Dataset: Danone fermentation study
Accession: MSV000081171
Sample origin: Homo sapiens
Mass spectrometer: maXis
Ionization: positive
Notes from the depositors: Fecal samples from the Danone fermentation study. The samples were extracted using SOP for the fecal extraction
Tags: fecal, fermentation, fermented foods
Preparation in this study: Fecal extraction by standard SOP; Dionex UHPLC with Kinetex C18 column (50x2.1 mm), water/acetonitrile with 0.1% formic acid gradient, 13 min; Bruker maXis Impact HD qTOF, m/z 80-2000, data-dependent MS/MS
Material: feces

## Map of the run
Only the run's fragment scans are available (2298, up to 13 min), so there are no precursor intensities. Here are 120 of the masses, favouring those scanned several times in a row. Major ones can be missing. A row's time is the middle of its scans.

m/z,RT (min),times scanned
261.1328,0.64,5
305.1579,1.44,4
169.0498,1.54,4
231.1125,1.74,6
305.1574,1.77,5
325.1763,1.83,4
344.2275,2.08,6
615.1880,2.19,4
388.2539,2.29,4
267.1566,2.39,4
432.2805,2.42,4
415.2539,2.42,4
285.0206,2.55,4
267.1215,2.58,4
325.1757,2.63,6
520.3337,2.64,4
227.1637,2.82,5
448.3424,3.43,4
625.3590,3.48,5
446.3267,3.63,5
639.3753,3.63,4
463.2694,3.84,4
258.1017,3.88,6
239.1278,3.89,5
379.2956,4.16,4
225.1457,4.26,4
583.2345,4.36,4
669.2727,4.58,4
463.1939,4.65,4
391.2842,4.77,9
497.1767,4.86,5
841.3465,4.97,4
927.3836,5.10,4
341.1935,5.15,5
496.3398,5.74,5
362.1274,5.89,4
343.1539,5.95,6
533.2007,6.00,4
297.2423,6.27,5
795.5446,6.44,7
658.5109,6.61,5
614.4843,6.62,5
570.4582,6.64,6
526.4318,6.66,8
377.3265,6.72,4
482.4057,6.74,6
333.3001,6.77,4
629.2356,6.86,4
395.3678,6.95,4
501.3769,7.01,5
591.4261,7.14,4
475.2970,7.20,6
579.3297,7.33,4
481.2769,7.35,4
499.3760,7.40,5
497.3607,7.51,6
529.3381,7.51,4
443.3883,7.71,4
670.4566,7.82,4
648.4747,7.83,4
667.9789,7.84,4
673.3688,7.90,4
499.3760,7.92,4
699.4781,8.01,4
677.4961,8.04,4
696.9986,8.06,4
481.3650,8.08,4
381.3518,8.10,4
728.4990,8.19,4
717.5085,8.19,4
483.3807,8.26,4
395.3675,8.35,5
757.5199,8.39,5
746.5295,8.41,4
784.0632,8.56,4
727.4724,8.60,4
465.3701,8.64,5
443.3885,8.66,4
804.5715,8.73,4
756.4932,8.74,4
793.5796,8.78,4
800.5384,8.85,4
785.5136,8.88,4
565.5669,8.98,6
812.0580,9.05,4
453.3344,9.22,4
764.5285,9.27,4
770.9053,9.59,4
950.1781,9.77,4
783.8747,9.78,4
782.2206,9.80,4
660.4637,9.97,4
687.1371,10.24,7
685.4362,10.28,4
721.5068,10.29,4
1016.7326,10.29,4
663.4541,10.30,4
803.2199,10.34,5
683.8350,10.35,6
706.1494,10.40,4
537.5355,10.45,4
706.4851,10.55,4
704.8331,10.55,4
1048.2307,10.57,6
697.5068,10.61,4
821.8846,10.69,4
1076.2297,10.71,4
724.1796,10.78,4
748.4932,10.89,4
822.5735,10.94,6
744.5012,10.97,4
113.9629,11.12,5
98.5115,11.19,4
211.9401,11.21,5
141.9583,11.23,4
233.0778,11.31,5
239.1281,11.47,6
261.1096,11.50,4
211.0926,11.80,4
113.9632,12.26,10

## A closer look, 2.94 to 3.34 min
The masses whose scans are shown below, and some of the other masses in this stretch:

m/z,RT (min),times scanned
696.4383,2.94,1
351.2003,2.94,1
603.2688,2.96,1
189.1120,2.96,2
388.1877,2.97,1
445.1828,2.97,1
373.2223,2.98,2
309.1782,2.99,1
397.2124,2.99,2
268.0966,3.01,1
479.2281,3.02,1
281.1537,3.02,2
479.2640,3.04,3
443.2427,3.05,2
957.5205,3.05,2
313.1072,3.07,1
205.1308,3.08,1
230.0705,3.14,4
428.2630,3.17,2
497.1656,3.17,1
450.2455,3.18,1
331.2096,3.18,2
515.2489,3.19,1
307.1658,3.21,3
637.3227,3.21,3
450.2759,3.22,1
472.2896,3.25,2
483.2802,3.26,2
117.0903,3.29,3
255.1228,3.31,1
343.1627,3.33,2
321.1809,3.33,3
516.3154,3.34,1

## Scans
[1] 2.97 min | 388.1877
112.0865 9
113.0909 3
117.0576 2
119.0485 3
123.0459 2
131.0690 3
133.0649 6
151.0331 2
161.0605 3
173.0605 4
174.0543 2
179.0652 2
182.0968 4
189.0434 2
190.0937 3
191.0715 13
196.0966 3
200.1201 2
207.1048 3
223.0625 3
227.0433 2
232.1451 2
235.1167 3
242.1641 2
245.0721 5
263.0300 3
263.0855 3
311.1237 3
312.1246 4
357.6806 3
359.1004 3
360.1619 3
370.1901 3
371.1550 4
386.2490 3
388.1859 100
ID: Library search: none. No formula scored well. Low-mass fragments fit 119.0485 C8H7O+, 112.0865 C5H10N3+.

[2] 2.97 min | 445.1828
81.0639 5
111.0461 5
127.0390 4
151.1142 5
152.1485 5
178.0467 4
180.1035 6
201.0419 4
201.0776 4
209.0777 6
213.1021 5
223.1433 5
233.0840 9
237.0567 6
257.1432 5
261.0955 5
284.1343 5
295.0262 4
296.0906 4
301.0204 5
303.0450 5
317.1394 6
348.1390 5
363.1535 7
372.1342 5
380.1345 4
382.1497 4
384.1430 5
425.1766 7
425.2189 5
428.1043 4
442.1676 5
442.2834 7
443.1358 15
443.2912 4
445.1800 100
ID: Tentative composition C22H30NaO8+. A better scan would help confirm this.

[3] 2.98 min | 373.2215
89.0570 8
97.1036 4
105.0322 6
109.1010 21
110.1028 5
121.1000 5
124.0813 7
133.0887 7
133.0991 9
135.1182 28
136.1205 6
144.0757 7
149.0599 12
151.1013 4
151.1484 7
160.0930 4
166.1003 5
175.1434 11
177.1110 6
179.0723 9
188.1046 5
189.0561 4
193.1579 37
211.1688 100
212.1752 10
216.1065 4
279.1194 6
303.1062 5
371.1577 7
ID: Likely formula C19H32O7 ([M+H]+, ion C19H33O7+). A better scan would help confirm this.
Peak formulas, by exact mass: 109.1010 C8H13+; 121.1000 C9H13+; 149.0599 C9H9O2+; 151.1484 C11H19+; 177.1110 C8H17O4+; 193.1579 C13H21O+; 211.1688 C13H23O2+

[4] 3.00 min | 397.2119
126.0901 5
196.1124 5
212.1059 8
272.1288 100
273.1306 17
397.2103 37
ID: Ion formula C23H29N2O4+; adduct and structure open. A better scan would help confirm this.

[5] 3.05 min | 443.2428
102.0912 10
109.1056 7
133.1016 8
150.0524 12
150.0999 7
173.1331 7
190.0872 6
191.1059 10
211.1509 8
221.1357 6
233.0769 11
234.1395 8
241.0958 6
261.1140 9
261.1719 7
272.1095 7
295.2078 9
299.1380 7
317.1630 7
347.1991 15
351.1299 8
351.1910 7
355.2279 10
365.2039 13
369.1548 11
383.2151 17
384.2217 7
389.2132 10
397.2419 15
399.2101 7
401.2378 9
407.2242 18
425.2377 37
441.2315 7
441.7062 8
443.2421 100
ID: Ion formula C26H35O6+; adduct and structure open.

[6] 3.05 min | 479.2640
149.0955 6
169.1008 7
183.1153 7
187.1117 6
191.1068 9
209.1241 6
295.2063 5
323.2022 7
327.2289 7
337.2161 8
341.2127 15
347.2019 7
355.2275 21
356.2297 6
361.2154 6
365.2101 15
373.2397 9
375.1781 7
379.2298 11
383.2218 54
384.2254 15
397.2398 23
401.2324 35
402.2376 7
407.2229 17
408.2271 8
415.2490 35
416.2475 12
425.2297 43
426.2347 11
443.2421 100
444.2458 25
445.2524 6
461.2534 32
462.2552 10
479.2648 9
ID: Likely formula C26H38O8 ([M+H]+, ion C26H39O8+).
Peak formulas, by exact mass: 149.0955 C10H13O+; 169.1008 C13H13+; 183.1153 C14H15+; 187.1117 C13H15O+; 191.1068 C12H15O2+; 337.2161 C23H29O2+; 361.2154 C25H29O2+; 365.2101 C24H29O3+; 375.1781 C21H27O6+; 383.2218 C24H31O4+; 401.2324 C24H33O5+ loss of C2H6O3; 425.2297 C26H33O5+ loss of 3 H2O; 443.2421 C26H35O6+ loss of 2 H2O; 461.2534 C26H37O7+ loss of H2O; 479.2648 precursor

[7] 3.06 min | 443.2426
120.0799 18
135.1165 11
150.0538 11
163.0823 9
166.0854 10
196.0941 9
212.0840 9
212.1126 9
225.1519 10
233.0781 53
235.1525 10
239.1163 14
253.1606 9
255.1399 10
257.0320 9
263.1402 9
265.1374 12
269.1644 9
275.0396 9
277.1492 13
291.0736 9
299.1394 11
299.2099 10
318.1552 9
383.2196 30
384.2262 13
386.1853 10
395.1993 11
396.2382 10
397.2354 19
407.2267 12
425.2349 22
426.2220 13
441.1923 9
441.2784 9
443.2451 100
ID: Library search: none. No formula scored well. Precursor loses CH2O2 to 397.2354, C2H4O2 to 383.2196. Low-mass fragments fit 135.1165 C10H15+.

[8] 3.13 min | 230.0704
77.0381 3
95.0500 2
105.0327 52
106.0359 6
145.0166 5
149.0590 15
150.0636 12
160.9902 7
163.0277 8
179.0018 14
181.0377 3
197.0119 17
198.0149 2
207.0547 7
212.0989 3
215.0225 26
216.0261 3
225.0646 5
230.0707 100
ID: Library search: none. No formula scored well. Low-mass fragments fit 77.0381 C6H5+.

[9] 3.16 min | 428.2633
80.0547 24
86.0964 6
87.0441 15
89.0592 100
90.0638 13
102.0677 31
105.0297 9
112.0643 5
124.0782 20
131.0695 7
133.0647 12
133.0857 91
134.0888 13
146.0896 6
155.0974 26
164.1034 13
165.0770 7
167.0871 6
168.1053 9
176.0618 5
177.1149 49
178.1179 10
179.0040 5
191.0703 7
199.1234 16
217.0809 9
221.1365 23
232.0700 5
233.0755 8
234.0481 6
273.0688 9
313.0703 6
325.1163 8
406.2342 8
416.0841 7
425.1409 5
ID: Tentative composition C22H38NO7+. A better scan would help confirm this.
Peak formulas, by exact mass: 86.0964 C5H12N+; 87.0441 C4H7O2+; 89.0592 C4H9O2+; 131.0695 C6H11O3+; 133.0647 C9H9O+; 133.0857 C6H13O3+; 177.1149 C11H15NO+•; 191.0703 C11H11O3+

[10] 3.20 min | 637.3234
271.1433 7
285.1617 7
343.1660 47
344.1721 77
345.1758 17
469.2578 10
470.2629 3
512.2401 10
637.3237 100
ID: Tentative composition C34H45N4O8+. This ion alone may not settle the call.
Peak formulas, by exact mass: 271.1433 C16H19N2O2+; 343.1660 C22H21N3O+•; 344.1721 C19H24N2O4+•; 512.2401 C32H34NO5+; 637.3237 precursor

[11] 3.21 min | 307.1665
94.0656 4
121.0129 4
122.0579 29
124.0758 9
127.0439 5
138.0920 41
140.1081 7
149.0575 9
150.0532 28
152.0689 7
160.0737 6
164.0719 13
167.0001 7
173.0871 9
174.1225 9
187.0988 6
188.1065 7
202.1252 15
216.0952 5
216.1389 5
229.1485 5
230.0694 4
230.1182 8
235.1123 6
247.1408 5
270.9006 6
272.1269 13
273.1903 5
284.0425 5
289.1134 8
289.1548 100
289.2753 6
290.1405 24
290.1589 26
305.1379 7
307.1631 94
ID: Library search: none. No formula scored well. Precursor loses H2O to 289.1548. Low-mass fragments fit 124.0758 C7H10NO+.

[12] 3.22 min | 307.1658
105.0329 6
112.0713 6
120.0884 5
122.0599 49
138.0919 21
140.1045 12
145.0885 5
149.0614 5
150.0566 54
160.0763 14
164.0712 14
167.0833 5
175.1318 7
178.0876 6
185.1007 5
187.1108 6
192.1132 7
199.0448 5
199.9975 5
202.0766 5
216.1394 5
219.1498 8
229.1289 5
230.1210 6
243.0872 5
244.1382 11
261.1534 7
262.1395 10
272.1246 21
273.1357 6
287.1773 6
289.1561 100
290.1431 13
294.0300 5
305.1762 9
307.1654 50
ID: Tentative composition C16H23N2O4+. A better scan would help confirm this.

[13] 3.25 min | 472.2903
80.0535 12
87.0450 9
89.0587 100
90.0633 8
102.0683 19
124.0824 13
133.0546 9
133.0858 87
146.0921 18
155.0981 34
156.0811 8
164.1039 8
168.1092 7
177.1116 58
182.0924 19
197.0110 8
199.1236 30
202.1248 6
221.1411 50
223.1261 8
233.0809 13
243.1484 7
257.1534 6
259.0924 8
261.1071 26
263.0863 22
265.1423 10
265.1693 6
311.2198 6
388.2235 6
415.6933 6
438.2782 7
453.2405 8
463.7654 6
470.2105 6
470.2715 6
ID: Tentative composition C24H42NO8+. A better scan would help confirm this.
Peak formulas, by exact mass: 89.0587 C4H9O2+; 133.0858 C6H13O3+; 156.0811 C11H10N+; 177.1116 C8H17O4+; 182.0924 C10H14O3+•; 221.1411 C13H19NO2+•; 233.0809 C13H13O4+; 257.1534 C17H21O2+; 265.1423 C15H21O4+; 311.2198 C18H31O4+

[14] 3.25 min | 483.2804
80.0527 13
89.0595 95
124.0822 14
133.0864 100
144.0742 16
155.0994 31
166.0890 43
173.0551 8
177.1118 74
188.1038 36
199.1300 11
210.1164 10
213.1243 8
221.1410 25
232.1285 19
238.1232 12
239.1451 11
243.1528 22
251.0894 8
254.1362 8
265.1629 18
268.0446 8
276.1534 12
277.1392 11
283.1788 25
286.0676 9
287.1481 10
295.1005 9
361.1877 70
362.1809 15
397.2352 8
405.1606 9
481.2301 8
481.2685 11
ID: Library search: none. No formula scored well. Low-mass fragments fit 173.0551 C6H9N2O4+, 89.0595 C4H9O2+.

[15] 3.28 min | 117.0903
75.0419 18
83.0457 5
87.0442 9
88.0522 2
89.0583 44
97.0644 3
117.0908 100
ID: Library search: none. No formula scored well. Precursor loses C2H4 to 89.0583. Low-mass fragments fit 87.0442 C4H7O2+.

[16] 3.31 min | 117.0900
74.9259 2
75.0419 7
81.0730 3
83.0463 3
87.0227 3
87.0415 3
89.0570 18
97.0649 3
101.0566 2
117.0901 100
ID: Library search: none. No formula scored well. Precursor loses C3H6 to 75.0419.

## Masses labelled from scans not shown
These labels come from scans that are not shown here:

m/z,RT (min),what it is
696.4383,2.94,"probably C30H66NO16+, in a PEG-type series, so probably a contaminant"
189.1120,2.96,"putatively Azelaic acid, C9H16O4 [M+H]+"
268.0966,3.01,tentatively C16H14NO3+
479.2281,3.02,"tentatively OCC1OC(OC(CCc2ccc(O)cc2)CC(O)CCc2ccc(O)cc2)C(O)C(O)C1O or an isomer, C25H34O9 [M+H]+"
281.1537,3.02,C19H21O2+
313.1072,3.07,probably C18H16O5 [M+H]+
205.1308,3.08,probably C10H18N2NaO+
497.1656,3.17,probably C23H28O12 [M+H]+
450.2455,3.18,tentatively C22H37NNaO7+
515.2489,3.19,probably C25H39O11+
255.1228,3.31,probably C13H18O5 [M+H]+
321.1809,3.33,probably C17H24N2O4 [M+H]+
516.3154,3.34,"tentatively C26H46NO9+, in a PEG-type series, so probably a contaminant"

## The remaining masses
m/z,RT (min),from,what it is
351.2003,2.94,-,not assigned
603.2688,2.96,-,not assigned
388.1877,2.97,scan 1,not assigned
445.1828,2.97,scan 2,tentatively C22H30NaO8+
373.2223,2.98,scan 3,probably C19H32O7 [M+H]+
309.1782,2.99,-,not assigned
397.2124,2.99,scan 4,probably C23H29N2O4+
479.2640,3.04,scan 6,probably C26H38O8 [M+H]+
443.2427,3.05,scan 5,probably C26H35O6+
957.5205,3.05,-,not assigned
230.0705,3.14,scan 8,not assigned
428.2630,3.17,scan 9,"tentatively C22H38NO7+, in a PEG-type series, so probably a contaminant"
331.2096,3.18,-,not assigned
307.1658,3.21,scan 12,tentatively C16H23N2O4+
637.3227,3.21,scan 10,tentatively C34H45N4O8+
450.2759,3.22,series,"likely an ethoxylated polymer, in a series 44.026 Da apart in neutral mass"
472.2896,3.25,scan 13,"tentatively C24H42NO8+, in a PEG-type series, so probably a contaminant"
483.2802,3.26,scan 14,not assigned
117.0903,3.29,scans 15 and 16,not assigned
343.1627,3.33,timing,probably [M+Na]+ of the molecule that gives 321.1809 (C17H24N2O4)

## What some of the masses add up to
- At 3.33 min, 2 masses probably come from one molecule, C17H24N2O4: 321.1809 [M+H]+ and 343.1627 [M+Na]+.